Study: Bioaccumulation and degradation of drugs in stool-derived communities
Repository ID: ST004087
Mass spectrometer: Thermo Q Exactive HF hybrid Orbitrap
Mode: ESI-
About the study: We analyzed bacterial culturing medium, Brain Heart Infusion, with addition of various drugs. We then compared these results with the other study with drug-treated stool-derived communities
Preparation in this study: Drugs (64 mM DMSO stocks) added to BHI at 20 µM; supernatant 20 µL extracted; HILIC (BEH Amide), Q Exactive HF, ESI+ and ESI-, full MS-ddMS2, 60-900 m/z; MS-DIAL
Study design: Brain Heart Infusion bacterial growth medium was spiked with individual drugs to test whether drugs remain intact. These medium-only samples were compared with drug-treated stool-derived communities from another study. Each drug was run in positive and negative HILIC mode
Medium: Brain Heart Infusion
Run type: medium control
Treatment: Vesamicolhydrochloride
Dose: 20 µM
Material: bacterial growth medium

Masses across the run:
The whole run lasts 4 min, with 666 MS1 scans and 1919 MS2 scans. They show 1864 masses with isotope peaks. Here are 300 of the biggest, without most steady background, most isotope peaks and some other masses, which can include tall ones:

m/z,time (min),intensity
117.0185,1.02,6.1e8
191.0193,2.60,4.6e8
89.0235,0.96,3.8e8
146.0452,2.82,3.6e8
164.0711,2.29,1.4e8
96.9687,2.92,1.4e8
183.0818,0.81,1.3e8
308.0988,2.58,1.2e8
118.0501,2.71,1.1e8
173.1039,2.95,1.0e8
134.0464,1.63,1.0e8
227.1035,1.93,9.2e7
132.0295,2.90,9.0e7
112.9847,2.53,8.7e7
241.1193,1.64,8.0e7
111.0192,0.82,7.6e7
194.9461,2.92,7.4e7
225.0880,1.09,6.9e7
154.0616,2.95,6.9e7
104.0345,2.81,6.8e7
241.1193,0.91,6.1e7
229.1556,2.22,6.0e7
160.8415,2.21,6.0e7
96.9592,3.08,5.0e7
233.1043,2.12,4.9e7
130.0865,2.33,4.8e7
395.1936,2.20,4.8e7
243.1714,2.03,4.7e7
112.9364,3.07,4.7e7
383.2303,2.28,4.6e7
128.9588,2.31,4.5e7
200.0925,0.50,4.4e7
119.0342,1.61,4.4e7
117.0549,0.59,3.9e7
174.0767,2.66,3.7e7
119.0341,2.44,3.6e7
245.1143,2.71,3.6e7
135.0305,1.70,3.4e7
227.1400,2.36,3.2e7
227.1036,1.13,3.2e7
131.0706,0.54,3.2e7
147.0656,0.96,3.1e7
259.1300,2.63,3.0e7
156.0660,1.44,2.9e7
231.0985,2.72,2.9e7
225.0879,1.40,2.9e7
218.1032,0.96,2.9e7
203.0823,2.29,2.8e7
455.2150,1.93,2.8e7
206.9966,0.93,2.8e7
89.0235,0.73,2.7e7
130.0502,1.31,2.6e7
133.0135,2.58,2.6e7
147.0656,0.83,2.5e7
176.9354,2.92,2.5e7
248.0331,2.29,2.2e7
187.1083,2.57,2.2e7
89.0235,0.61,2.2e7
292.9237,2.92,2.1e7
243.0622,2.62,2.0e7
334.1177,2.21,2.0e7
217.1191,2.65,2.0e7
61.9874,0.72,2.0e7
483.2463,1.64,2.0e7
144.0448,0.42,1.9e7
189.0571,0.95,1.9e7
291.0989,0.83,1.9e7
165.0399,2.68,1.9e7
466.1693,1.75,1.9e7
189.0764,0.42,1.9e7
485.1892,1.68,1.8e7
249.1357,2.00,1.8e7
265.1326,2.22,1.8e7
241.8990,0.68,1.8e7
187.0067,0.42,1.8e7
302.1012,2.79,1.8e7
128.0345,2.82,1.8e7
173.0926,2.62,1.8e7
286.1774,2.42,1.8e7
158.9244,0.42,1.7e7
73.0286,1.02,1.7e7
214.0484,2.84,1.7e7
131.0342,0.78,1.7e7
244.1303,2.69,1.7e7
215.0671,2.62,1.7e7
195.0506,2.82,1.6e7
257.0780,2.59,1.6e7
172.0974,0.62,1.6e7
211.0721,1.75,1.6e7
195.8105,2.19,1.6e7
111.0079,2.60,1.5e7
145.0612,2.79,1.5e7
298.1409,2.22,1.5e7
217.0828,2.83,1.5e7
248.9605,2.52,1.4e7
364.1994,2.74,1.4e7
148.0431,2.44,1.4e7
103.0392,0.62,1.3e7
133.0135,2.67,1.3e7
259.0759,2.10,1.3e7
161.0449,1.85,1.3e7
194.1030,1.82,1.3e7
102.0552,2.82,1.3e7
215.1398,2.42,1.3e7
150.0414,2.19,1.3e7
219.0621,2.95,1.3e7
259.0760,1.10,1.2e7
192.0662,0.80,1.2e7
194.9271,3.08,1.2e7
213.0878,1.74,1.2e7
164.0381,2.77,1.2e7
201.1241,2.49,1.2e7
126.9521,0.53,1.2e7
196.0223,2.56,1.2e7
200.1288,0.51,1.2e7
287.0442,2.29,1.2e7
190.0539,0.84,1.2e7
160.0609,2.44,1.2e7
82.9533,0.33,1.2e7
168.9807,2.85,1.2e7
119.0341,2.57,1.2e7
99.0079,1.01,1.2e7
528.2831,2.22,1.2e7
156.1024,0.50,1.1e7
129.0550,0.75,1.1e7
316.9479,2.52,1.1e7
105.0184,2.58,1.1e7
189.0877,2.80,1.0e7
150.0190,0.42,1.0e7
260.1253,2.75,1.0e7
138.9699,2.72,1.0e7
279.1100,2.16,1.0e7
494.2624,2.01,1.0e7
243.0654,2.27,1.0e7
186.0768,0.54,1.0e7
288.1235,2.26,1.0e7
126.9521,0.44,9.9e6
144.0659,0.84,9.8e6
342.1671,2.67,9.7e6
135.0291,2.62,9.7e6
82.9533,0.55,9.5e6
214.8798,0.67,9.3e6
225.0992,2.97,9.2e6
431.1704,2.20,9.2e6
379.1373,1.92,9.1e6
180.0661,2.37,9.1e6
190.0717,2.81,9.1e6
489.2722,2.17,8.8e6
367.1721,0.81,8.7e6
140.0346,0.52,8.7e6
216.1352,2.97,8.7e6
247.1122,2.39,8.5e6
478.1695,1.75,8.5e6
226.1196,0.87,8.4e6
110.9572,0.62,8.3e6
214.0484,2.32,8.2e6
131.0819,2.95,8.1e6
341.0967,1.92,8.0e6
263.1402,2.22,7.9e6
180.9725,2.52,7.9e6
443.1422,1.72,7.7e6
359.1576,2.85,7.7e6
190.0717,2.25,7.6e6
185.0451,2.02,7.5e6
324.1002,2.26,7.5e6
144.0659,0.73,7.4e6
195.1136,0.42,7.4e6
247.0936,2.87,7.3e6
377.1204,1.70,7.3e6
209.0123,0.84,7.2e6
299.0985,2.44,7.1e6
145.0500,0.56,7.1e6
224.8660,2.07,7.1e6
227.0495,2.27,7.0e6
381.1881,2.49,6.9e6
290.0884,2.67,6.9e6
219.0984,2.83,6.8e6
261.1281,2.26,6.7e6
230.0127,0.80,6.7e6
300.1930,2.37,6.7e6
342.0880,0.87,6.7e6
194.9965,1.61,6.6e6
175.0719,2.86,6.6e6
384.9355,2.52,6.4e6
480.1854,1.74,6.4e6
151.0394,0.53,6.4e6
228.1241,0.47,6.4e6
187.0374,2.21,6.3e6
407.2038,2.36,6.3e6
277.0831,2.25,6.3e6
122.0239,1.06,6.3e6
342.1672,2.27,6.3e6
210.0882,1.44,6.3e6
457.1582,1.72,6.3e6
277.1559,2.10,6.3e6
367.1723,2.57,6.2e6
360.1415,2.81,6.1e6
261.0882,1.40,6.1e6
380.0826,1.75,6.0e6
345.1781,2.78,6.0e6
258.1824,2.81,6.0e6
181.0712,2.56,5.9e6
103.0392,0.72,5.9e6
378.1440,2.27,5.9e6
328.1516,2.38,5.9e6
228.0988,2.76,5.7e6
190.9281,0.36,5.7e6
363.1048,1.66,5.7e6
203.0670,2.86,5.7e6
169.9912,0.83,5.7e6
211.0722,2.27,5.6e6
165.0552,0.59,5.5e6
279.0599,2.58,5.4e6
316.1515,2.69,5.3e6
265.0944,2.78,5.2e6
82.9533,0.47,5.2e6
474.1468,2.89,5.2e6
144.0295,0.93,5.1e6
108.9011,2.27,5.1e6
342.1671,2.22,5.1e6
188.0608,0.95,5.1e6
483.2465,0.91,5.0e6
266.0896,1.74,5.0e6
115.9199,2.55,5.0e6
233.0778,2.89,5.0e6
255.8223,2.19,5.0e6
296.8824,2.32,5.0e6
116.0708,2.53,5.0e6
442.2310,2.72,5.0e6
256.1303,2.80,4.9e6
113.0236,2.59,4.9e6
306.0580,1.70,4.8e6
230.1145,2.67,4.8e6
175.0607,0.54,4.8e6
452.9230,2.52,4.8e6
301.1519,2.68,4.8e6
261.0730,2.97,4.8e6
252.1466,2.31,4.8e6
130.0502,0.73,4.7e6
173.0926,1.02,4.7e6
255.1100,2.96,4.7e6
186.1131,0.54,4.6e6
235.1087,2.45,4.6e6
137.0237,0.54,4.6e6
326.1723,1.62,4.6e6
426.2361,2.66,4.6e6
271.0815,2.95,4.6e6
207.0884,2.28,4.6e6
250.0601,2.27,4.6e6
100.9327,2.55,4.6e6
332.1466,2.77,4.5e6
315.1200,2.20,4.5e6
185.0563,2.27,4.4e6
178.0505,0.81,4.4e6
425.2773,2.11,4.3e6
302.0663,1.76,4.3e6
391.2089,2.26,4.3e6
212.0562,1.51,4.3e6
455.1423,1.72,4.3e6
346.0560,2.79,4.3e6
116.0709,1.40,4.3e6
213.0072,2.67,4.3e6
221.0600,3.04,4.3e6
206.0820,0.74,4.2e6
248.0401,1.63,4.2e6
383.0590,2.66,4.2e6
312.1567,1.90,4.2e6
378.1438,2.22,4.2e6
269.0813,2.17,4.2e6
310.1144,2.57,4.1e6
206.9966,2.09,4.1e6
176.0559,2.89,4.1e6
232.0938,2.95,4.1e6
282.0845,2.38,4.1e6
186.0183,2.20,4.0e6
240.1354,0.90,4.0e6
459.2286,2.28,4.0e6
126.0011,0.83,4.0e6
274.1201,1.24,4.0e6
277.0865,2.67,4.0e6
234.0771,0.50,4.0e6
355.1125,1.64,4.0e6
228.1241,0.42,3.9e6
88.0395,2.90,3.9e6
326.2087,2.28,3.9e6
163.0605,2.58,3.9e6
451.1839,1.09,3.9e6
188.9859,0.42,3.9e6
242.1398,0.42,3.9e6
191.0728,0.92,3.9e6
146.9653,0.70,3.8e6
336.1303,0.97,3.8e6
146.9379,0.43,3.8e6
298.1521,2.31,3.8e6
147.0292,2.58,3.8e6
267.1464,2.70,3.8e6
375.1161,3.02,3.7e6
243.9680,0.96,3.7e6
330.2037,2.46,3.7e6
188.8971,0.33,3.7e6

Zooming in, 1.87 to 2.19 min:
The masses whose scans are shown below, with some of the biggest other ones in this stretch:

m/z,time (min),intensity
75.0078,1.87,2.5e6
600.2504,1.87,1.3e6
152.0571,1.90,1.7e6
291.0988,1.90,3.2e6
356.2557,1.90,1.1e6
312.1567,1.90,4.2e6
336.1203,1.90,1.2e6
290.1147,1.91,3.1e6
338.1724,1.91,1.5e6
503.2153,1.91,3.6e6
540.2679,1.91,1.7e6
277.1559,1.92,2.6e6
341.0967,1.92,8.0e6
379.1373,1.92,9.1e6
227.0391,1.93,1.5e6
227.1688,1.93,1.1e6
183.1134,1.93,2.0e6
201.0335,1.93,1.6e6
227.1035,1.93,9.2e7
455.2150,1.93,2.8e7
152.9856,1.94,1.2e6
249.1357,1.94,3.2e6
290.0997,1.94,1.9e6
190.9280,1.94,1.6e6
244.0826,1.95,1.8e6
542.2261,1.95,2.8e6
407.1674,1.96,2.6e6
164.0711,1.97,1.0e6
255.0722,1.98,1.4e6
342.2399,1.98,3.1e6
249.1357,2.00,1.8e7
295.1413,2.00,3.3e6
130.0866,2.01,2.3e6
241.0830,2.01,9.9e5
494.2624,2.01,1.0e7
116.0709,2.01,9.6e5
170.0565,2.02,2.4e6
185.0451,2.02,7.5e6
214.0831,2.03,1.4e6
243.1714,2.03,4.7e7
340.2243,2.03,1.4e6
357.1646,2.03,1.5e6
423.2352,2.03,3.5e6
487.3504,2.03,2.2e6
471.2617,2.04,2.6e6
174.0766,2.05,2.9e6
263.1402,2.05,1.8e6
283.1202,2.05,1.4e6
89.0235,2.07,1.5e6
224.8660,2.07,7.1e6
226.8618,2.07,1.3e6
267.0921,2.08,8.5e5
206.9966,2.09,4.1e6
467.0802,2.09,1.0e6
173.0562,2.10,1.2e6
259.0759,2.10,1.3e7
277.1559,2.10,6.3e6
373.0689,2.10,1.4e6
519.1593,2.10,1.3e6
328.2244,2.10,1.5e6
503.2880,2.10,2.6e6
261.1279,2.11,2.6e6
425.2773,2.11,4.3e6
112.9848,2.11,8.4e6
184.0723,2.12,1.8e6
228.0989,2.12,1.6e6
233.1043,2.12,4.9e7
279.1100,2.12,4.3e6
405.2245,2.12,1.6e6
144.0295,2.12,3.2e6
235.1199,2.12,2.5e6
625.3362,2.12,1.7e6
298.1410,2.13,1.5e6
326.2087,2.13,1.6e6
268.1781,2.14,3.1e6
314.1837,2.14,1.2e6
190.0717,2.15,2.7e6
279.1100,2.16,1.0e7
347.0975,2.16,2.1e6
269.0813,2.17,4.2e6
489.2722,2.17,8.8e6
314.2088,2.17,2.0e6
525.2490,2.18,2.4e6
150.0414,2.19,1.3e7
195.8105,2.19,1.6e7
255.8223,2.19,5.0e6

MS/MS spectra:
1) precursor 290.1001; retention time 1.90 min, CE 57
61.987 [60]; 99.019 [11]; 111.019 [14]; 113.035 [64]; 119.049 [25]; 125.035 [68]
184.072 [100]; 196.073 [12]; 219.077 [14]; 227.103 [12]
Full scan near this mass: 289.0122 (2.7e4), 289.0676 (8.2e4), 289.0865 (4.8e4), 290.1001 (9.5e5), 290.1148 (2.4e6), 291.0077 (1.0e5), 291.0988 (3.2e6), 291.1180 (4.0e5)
Tentative formulas, best first: C10H16N3O7-, score 0.14. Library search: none. The spectrum may be mixed.

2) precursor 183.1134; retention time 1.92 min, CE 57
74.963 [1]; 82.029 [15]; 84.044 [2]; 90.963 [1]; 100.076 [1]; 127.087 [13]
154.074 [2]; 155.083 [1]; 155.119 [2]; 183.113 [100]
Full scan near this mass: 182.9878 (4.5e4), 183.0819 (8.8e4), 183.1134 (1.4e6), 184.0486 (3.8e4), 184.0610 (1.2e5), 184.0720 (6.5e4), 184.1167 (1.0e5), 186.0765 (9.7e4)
Ion formula C9H15N2O2-; adduct and structure open. Likely class: Carboxylic acids and derivatives. Possibly formed in the source.
Annotated peaks:
  82.029 C4H4NO-
  84.044 C4H6NO- loss of C5H9NO
  100.076 C5H10NO- loss of C4H5NO
  127.087 C6H11N2O- loss of C3H4O
  155.083 C7H11N2O2- loss of C2H4
  155.119 C8H15N2O- loss of CO
  183.113 C9H15N2O2- precursor

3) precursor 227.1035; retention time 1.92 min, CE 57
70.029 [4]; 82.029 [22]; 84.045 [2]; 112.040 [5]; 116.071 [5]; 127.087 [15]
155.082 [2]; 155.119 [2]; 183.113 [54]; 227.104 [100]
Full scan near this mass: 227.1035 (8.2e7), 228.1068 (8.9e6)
Ion formula C10H15N2O4-; adduct and structure open. Likely class: Carboxylic acids and derivatives.
Annotated peaks:
  70.029 C3H4NO-
  82.029 C4H4NO-
  84.045 C4H6NO-
  112.040 C5H6NO2-
  116.071 C5H10NO2-
  127.087 C6H11N2O-
  183.113 C9H15N2O2- loss of CO2
  227.104 C10H15N2O4- precursor

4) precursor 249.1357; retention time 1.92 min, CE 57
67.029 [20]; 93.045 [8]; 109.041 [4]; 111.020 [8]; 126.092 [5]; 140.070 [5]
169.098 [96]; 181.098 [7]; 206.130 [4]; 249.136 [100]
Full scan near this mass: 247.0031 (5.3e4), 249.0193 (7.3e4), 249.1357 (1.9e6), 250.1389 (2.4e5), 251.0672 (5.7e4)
[M-H]- of C12H18N4O2; a weak lead is Cyclo(histidyl-leucyl), CC(C)CC1NC(=O)C(Cc2cnc[nH]2)NC1=O or something close to it. Likely class: Carboxylic acids and derivatives.
Annotated peaks:
  67.029 C3H3N2-
  93.045 C5H5N2-
  111.020 C4H3N2O2-
  126.092 C7H12NO-
  140.070 C7H10NO2-
  169.098 C8H13N2O2- loss of C4H4N2
  181.098 C9H13N2O2- loss of C3H4N2
  249.136 C12H17N4O2- precursor

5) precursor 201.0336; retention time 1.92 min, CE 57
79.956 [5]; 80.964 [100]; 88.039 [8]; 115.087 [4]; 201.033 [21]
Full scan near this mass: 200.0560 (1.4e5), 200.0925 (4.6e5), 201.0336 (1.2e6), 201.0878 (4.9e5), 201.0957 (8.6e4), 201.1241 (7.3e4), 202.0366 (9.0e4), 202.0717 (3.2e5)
Ion C7H9N2O3S-, likely [M-H]- of C7H10N2O3S; structure open.
Ranked candidates for C7H10N2O3S [M-H]-:
  (4-aminoanilino)methanesulfonic acid, Nc1ccc(NCS(=O)(=O)O)cc1: 14%
  (2,5-diaminophenyl)methanesulfonic acid, Nc1ccc(N)c(CS(=O)(=O)O)c1: 7%
  something else: 79%
Annotated peaks:
  80.964 HO3S-
  88.039 C3H6NO2-
  201.033 C7H9N2O3S- precursor

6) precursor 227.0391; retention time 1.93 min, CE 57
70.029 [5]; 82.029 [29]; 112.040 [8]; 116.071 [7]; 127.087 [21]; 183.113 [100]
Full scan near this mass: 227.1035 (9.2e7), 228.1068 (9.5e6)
No formula scored well. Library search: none. The spectrum may be mixed.

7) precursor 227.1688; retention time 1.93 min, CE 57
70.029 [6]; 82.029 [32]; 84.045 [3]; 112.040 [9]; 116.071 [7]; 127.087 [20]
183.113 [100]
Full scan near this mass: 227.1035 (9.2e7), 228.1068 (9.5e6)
No formula scored well. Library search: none. The spectrum may be mixed.

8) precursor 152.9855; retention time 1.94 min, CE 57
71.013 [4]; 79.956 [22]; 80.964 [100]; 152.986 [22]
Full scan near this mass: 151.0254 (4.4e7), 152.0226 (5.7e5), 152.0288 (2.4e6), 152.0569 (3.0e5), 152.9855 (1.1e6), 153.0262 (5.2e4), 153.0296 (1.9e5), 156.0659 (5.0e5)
Tentatively 3-Sulfopropanoic acid, O=C(O)CCS(=O)(=O)O (C3H6O5S, [M-H]-). Likely class: Organic sulfonic acids and derivatives.
Ranked candidates for C3H6O5S [M-H]-:
  3-Sulfopropanoic acid, O=C(O)CCS(=O)(=O)O: 58%
  3-hydroxy-2-oxopropane-1-sulfonic acid, O=C(CO)CS(=O)(=O)O: 5%
  something else: 37%
Annotated peaks:
  80.964 HO3S- loss of C3H4O2
  152.986 C3H5O5S- precursor

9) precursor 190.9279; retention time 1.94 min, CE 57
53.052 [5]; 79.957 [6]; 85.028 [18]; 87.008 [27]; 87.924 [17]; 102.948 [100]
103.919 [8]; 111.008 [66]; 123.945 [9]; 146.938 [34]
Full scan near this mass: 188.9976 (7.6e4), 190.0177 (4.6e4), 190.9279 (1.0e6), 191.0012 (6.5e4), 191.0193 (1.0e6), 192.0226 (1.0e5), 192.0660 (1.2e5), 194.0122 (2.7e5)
Reads as inorganic or metal-containing ion. The spectrum may be mixed.

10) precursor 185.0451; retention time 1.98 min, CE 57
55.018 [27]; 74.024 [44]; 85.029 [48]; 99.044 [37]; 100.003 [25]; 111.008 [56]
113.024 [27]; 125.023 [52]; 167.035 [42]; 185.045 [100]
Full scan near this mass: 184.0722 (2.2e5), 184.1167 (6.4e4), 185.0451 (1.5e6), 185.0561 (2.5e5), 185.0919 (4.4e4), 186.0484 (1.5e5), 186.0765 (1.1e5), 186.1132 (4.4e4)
Best ion formula, uncertain: C8H9O5-. This spectrum alone may not be enough to confirm it.
Annotated peaks:
  55.018 C3H3O-
  85.029 C4H5O2-
  99.044 C5H7O2- loss of C3H2O3
  111.008 C5H3O3- loss of C3H6O2
  113.024 C5H5O3- loss of C3H4O2
  125.023 C6H5O3- loss of C2H4O2
  167.035 C8H7O4- loss of H2O
  185.045 C8H9O5- precursor

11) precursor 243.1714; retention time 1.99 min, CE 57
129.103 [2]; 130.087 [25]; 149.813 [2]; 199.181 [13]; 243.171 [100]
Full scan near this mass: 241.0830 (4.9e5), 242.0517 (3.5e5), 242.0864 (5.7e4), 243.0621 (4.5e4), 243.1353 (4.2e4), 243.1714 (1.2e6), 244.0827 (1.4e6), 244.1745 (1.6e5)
Ion C12H23N2O3-, likely [M-H]- of C12H24N2O3; structure open. Likely class: Carboxylic acids and derivatives.
Annotated peaks:
  129.103 C6H13N2O-
  130.087 C6H12NO2-
  199.181 C11H23N2O- loss of CO2
  243.171 C12H23N2O3- precursor

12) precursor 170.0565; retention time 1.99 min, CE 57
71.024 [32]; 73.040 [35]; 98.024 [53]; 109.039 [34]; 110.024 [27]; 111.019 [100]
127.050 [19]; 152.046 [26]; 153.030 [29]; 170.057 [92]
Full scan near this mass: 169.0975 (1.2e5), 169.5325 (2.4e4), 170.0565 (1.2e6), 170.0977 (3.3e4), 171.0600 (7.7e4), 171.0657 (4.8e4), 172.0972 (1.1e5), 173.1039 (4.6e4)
Ion formula C6H8N3O3-; adduct and structure open. Likely class: Carboxylic acids and derivatives.
Annotated peaks:
  71.024 C2H3N2O- loss of C4H5NO2
  73.040 C2H5N2O- loss of C4H3NO2
  98.024 C4H4NO2- loss of C2H4N2O
  109.039 C5H5N2O- loss of CH3NO2
  110.024 C5H4NO2- loss of CH4N2O
  111.019 C4H3N2O2- loss of C2H5NO
  127.050 C5H7N2O2- loss of HNCO
  152.046 C6H6N3O2- loss of H2O
  153.030 C6H5N2O3- loss of NH3
  170.057 C6H8N3O3- precursor

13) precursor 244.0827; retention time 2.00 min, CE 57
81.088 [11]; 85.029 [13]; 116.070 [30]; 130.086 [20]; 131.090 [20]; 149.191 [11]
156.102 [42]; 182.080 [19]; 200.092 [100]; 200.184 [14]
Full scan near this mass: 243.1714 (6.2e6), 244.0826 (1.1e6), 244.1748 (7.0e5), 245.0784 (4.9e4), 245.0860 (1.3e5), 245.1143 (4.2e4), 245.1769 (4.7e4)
Ion formula C10H14NO6-; adduct and structure open.
Annotated peaks:
  85.029 C4H5O2-
  116.070 C5H10NO2-
  130.086 C6H12NO2-
  156.102 C8H14NO2- loss of C2O4
  182.080 C9H12NO3- loss of CH2O3
  200.092 C9H14NO4- loss of CO2

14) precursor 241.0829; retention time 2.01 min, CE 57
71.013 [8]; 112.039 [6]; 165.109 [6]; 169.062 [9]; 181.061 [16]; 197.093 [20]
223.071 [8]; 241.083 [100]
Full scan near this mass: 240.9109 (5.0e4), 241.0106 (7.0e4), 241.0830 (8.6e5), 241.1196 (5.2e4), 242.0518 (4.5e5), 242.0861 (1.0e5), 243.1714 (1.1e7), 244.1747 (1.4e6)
Ion formula C10H13N2O5-; adduct and structure open.
Annotated peaks:
  71.013 C3H3O2-
  112.039 C5H6NO2-
  169.062 C7H9N2O3- loss of C3H4O2
  181.061 C8H9N2O3- loss of C2H4O2
  197.093 C9H13N2O3- loss of CO2
  223.071 C10H11N2O4- loss of H2O
  241.083 C10H13N2O5- precursor

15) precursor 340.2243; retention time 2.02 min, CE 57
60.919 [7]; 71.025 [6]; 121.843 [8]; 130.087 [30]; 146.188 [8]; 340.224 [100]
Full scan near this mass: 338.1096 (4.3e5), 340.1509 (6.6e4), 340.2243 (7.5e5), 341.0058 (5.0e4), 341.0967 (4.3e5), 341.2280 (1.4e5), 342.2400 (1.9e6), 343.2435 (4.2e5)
[M-H]- of C17H31N3O4; a weak lead is diprotin A, CCC(C)C(N)C(=O)N1CCCC1C(=O)NC(C(=O)O)C(C)CC or something close to it. This scan alone may not settle the call.
Annotated peaks:
  71.025 C2H3N2O-
  130.087 C6H12NO2-
  340.224 C17H30N3O4- precursor

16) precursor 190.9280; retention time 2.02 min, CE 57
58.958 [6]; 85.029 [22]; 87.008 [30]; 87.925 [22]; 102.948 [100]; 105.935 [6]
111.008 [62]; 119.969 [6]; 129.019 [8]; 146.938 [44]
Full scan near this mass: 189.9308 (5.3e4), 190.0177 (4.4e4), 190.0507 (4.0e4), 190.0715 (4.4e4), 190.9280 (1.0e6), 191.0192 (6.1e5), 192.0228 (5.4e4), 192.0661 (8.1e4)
Reads as inorganic or metal-containing ion.

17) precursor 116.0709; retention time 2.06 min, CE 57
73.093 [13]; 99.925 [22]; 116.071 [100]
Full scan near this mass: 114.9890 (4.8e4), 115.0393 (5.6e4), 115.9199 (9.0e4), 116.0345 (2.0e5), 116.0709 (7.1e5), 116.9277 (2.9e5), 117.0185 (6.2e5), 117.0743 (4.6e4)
Ion formula C5H10NO2-; adduct and structure open. This scan alone may not settle the call.

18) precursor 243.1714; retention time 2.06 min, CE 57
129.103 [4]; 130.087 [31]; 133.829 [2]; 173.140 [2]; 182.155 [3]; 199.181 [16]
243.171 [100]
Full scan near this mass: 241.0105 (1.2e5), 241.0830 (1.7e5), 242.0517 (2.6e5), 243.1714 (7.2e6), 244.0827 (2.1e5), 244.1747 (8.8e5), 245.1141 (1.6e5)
Ion C12H23N2O3-, likely [M-H]- of C12H24N2O3; structure open. Likely class: Carboxylic acids and derivatives.
Annotated peaks:
  129.103 C6H13N2O-
  130.087 C6H12NO2-
  182.155 C11H20NO- loss of CH3NO2
  199.181 C11H23N2O- loss of CO2
  243.171 C12H23N2O3- precursor

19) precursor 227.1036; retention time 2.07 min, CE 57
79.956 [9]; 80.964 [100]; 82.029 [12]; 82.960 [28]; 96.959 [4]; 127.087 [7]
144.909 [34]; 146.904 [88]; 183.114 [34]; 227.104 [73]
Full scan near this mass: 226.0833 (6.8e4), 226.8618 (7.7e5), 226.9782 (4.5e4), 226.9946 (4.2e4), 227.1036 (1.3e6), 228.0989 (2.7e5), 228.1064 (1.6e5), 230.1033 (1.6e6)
Ion formula C10H15N2O4-; adduct and structure open. Much of the strong signal is not assigned to this ion.

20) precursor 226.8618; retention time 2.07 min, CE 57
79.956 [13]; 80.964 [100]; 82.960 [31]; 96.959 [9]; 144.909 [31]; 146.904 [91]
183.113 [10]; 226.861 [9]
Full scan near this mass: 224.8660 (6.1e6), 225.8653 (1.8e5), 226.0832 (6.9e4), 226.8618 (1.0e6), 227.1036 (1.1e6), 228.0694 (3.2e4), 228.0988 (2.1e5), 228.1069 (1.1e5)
Reads as inorganic or metal-containing ion. The spectrum may be mixed.

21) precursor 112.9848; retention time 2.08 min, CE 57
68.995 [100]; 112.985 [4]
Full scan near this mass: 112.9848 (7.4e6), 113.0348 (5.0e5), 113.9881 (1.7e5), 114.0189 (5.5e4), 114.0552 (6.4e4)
Likely Trifluoroacetic acid, O=C(O)C(F)(F)F (C2HF3O2, [M-H]-). Likely class: Carboxylic acids and derivatives. This scan alone may not settle the call.
Ranked candidates for C2HF3O2 [M-H]-:
  Trifluoroacetic acid, O=C(O)C(F)(F)F: 77%
  something else: 23%
Annotated peaks:
  68.995 CF3- loss of CO2
  112.985 C2F3O2- precursor

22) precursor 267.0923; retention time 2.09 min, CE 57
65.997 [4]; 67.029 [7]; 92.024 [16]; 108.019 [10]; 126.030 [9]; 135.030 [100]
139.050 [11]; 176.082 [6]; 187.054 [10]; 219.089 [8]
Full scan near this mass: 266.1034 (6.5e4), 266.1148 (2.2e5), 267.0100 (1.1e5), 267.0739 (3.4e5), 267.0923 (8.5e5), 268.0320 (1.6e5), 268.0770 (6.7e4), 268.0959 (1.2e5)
Best ion formula, uncertain: C11H15N4O2S-.
Ranked candidates for C11H16N4O2S [M-H]-:
  CSCCC1NC(=O)C(Cc2cnc[nH]2)NC1=O (in silico): 14%
  something else: 86%
Annotated peaks:
  65.997 C3NO-
  67.029 C3H3N2-
  92.024 C4H2N3-
  108.019 C4H2N3O-
  126.030 C4H4N3O2-
  135.030 C5H3N4O-
  139.050 C6H7N2O2-
  176.082 C9H10N3O- loss of C2H5NOS
  187.054 C7H11N2O2S- loss of C4H4N2

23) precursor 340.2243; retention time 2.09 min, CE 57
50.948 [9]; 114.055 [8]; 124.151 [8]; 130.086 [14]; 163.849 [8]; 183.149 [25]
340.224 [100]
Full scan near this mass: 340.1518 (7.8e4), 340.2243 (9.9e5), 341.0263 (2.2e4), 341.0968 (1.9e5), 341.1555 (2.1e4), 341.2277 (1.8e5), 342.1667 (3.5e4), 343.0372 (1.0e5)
Likely diprotin A, CCC(C)C(N)C(=O)N1CCCC1C(=O)NC(C(=O)O)C(C)CC or a close isomer (C17H31N3O4, [M-H]-).
Annotated peaks:
  114.055 C5H8NO2-
  130.086 C6H12NO2-
  183.149 C10H19N2O-
  340.224 C17H30N3O4- precursor

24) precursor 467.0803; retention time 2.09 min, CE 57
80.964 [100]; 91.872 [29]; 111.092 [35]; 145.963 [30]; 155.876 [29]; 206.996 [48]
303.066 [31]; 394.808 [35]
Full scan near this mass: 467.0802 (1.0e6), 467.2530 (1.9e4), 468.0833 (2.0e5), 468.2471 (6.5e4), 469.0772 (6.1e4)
Reads as inorganic or metal-containing ion.

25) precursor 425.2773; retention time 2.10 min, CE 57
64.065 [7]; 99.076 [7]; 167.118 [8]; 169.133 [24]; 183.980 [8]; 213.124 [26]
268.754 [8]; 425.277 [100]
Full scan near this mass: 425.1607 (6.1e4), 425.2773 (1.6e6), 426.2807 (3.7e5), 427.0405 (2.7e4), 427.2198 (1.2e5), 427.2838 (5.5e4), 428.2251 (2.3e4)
Ion C21H37N4O5-, likely [M-H]- of C21H38N4O5; structure open. This scan alone may not settle the call.
Ranked candidates for C21H38N4O5 [M-H]-:
  CC(C)CC(NC(=O)C(N)C(C)C)C(=O)N1CCCC1C(=O)NC(C(=O)O)C(C)C: 6%
  CC(C)CC(N)C(=O)NC(C(=O)N1CCCC1C(=O)NC(C(=O)O)C(C)C)C(C)C (in silico): 3%
  CCC(C)C(NC(=O)C(N)C(C)C)C(=O)N1CCCC1C(=O)NC(C(=O)O)C(C)C (in silico): 3%
  something else: 88%
Annotated peaks:
  167.118 C9H15N2O-
  169.133 C9H17N2O-
  213.124 C10H17N2O3-
  425.277 C21H37N4O5- precursor

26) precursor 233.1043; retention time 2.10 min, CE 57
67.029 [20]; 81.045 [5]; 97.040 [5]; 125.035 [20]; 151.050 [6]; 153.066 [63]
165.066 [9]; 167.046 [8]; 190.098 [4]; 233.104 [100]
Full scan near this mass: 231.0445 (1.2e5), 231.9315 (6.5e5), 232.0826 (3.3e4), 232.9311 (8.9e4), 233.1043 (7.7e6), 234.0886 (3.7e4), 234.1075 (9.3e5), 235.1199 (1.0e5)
Tentative: Cyclo(his-pro) (C11H14N4O2, [M-H]-), O=C1NC(Cc2cnc[nH]2)C(=O)N2CCCC12, or a close isomer.
Annotated peaks:
  67.029 C3H3N2-
  81.045 C4H5N2-
  97.040 C4H5N2O-
  125.035 C5H5N2O2-
  151.050 C7H7N2O2- loss of C4H6N2
  153.066 C7H9N2O2- loss of C4H4N2
  165.066 C8H9N2O2- loss of C3H4N2
  190.098 C10H12N3O- loss of HNCO
  233.104 C11H13N4O2- precursor

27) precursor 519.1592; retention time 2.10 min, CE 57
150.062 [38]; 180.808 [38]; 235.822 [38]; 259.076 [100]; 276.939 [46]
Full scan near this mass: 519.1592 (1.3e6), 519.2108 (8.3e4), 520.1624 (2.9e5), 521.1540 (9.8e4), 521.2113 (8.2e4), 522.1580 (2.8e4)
Ion formula C20H31N4O8S2-; adduct and structure open. Another ion of the same compound would help confirm this.

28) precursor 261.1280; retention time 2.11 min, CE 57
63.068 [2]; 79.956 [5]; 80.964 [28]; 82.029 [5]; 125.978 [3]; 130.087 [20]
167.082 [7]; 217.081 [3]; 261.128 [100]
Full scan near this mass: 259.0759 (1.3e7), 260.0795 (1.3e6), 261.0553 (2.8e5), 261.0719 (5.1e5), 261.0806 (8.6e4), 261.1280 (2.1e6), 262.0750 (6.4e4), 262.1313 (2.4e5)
Best ion formula, uncertain: C11H21N2O3S-.
Ranked candidates for C11H22N2O3S [M-H]-:
  methionylisoleucine, CCC(C)C(NC(=O)C(N)CCSC)C(=O)O: 15%
  Met-Leu, CSCCC(N)C(=O)NC(CC(C)C)C(=O)O: 7%
  something else: 78%
Annotated peaks:
  80.964 HO3S-
  82.029 C4H4NO-
  130.087 C6H12NO2-
  167.082 C8H11N2O2-
  261.128 C11H21N2O3S- precursor

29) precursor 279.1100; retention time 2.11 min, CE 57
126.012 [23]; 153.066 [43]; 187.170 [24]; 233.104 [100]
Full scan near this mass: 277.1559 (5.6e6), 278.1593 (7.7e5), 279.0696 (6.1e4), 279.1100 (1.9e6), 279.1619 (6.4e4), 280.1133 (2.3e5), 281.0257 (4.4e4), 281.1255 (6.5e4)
Comes out with scan 26, and together they fit one molecule, C11H14N4O2, as [M-H]- there and [M+HCOO]- here. So this ion is probably C12H15N4O4-.
Annotated peaks:
  153.066 C7H9N2O2-
  233.104 C11H13N4O2- loss of CH2O2

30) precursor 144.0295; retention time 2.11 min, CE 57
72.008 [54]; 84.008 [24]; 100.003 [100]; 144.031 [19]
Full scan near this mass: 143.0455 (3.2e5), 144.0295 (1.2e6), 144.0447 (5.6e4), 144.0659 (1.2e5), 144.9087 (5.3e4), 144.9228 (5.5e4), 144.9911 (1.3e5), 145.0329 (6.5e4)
Best ion formula, uncertain: C5H6NO4-.
Annotated peaks:
  72.008 C2H2NO2- loss of C3H4O2
  84.008 C3H2NO2- loss of C2H4O2
  100.003 C3H2NO3- loss of C2H4O

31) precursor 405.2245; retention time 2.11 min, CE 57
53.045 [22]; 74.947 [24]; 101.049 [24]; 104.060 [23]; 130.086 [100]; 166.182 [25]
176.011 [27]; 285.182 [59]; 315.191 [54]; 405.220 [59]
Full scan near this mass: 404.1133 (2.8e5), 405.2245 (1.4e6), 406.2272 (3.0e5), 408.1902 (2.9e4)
Ion C18H33N2O8-, likely [M-H]- of C18H34N2O8; structure open. This scan alone may not settle the call.
Annotated peaks:
  130.086 C6H12NO2-
  285.182 C14H25N2O4-
  315.191 C15H27N2O5- loss of C3H6O3
  405.220 C18H33N2O8- precursor

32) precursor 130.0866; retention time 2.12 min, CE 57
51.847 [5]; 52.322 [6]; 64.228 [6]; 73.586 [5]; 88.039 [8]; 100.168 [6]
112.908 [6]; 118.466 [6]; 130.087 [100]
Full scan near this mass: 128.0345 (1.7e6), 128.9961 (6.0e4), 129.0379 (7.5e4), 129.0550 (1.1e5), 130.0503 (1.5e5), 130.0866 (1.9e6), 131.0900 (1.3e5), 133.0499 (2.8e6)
Ion formula C6H12NO2-; adduct and structure open. This scan alone may not settle the call.

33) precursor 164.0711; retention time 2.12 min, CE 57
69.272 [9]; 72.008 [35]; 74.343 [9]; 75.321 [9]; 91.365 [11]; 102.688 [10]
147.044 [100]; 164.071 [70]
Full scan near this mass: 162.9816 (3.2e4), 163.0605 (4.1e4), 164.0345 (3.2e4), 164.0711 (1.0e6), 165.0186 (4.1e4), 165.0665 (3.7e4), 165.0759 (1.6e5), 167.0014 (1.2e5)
[M-H]- of C9H11NO2: Phenylalanine, NC(Cc1ccccc1)C(=O)O. Likely class: Carboxylic acids and derivatives.
Ranked candidates for C9H11NO2 [M-H]-:
  Phenylalanine, NC(Cc1ccccc1)C(=O)O: 97%
  something else: 3%
Annotated peaks:
  72.008 C2H2NO2- loss of C7H8
  147.044 C9H7O2- loss of NH3
  164.071 C9H10NO2- precursor

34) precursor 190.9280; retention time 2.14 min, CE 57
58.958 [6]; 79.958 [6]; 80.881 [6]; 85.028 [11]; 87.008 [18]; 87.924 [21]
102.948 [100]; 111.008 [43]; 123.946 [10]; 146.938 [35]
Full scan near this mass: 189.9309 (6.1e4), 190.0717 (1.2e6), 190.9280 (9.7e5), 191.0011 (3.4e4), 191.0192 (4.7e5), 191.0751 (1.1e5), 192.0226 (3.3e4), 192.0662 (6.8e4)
Reads as inorganic or metal-containing ion.

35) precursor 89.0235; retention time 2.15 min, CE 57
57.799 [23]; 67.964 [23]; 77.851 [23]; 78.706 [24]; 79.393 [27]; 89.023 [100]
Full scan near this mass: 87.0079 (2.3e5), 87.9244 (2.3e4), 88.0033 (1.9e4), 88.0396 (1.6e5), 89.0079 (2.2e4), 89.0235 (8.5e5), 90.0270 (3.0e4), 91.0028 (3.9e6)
Ion formula C3H5O3-; adduct and structure open. This scan alone may not settle the call. Much of the strong signal is not assigned to this ion.

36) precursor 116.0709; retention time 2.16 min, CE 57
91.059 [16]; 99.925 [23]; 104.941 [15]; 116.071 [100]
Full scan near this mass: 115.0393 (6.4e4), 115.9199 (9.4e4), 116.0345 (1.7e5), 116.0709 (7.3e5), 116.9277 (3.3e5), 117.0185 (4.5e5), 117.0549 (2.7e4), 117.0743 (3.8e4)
Best ion formula, uncertain: C5H10NO2-.

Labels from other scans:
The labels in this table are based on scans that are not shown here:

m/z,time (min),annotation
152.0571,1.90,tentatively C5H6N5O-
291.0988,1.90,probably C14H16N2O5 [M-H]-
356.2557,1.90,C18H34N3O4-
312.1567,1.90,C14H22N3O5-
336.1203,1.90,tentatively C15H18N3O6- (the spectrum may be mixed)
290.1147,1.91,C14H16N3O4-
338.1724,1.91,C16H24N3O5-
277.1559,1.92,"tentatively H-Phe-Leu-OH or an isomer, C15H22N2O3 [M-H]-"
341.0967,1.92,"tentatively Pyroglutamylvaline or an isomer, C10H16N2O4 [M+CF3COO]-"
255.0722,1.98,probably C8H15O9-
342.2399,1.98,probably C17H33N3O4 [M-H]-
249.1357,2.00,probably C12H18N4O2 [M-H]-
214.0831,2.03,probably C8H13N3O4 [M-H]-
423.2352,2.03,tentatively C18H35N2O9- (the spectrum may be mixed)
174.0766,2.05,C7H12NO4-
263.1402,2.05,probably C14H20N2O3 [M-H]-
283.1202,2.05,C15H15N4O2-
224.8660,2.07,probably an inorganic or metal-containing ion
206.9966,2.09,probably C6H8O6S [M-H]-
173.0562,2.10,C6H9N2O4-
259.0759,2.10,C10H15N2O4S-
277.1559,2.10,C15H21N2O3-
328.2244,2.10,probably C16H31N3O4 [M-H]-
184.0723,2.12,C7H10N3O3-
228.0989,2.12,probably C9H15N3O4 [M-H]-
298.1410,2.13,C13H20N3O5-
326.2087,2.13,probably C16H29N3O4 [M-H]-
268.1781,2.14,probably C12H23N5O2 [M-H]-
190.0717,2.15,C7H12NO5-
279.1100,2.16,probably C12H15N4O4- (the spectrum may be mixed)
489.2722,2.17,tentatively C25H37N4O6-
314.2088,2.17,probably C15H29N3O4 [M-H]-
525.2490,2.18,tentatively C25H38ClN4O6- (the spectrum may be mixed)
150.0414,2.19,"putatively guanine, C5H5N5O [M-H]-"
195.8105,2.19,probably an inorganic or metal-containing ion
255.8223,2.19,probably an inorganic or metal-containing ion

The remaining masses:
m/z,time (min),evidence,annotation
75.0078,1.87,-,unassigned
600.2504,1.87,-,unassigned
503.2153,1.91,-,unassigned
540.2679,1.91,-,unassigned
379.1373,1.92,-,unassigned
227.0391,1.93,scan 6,unassigned
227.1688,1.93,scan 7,unassigned
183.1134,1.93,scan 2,C9H15N2O2-
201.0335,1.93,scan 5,probably C7H10N2O3S [M-H]-
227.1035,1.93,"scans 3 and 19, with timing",probably [M-H]- of the molecule that gives 341.0967 (tentatively Pyroglutamylvaline or an isomer)
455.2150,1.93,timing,probably [2M-H]- of the molecule that gives 341.0967 (tentatively Pyroglutamylvaline or an isomer)
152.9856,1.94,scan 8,"tentatively 3-Sulfopropanoic acid, C3H6O5S [M-H]-"
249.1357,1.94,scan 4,"tentatively Cyclo(histidyl-leucyl) or an isomer, C12H18N4O2 [M-H]-"
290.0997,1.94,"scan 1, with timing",probably [M+NO3]- of the molecule that gives 341.0967 (tentatively Pyroglutamylvaline or an isomer)
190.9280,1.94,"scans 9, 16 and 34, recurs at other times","probably an inorganic or metal-containing ion (perhaps background, or a peak's tail)"
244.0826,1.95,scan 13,C10H14NO6-
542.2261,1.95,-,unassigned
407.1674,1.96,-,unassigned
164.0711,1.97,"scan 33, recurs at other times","Phenylalanine, C9H11NO2 [M-H]- (perhaps background, or a peak's tail)"
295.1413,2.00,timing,probably [M+HCOO]- of the molecule that gives 249.1357 (C12H18N4O2)
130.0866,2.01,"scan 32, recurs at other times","probably C6H12NO2- (perhaps background, or a peak's tail)"
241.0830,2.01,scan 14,C10H13N2O5-
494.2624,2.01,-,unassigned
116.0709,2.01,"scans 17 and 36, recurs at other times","probably C5H10NO2- (perhaps background, or a peak's tail)"
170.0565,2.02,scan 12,C6H8N3O3-
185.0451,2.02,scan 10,tentatively C8H9O5-
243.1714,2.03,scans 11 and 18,probably C12H24N2O3 [M-H]-
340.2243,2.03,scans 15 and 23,"likely diprotin A or an isomer, C17H31N3O4 [M-H]-"
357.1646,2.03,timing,probably [M+CF3COO]- of the molecule that gives 243.1714 (C12H24N2O3)
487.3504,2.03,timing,probably [2M-H]- of the molecule that gives 243.1714 (C12H24N2O3)
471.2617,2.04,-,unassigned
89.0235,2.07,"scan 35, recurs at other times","probably C3H5O3- (the spectrum may be mixed) (perhaps background, or a peak's tail)"
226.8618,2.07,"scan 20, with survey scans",probably an isotope peak of 224.8660
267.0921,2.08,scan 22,tentatively C11H15N4O2S-
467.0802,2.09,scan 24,probably an inorganic or metal-containing ion
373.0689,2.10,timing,probably [M+CF3COO]- of the molecule that gives 259.0759 (C10H16N2O4S)
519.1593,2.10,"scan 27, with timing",probably [2M-H]- of the molecule that gives 259.0759 (C10H16N2O4S)
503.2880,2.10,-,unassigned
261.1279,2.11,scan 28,tentatively C11H21N2O3S-
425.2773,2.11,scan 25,probably C21H38N4O5 [M-H]-
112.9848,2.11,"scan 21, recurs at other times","likely Trifluoroacetic acid, C2HF3O2 [M-H]-, usually a lab contaminant (perhaps background, or a peak's tail)"
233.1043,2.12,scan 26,"tentatively Cyclo(his-pro) or an isomer, C11H14N4O2 [M-H]-"
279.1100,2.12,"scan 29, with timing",probably [M+HCOO]- of the molecule that gives 233.1043 (tentatively Cyclo(his-pro) or an isomer)
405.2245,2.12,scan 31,probably C18H34N2O8 [M-H]-
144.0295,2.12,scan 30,tentatively C5H6NO4-
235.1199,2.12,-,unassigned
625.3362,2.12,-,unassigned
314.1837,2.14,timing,probably [M+HCOO]- of the molecule that gives 268.1781 (C12H23N5O2)
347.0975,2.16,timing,probably [M+HCOO+HCOONa]- of the molecule that gives 279.1100 (C11H14N4O2)
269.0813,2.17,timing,probably [M+Cl]- of the molecule that gives 279.1100 (C11H14N4O2)

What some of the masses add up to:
- At 1.92 min, 4 masses probably come from one molecule, tentatively Pyroglutamylvaline or an isomer (C10H16N2O4): 341.0967 [M+CF3COO]-, 227.1035 [M-H]-, 290.0997 [M+NO3]- and 455.2150 [2M-H]-.
- At 2.00 min, 2 masses probably come from one molecule, C12H18N4O2: 249.1357 [M-H]- and 295.1413 [M+HCOO]-.
- At 2.03 min, 3 masses probably come from one molecule, C12H24N2O3: 243.1714 [M-H]-, 357.1646 [M+CF3COO]- and 487.3504 [2M-H]-.
- At 2.10 min, 3 masses probably come from one molecule, C10H16N2O4S: 259.0759 [M-H]-, 373.0689 [M+CF3COO]- and 519.1593 [2M-H]-.
- At 2.12 min, 2 masses probably come from one molecule, tentatively Cyclo(his-pro) or an isomer (C11H14N4O2): 233.1043 [M-H]- and 279.1100 [M+HCOO]-.
- At 2.14 min, 2 masses probably come from one molecule, C12H23N5O2: 268.1781 [M-H]- and 314.1837 [M+HCOO]-.
- At 2.16 min, 3 masses probably come from one molecule, C11H14N4O2: 279.1100 [M+HCOO]-, 269.0813 [M+Cl]- and 347.0975 [M+HCOO+HCOONa]-.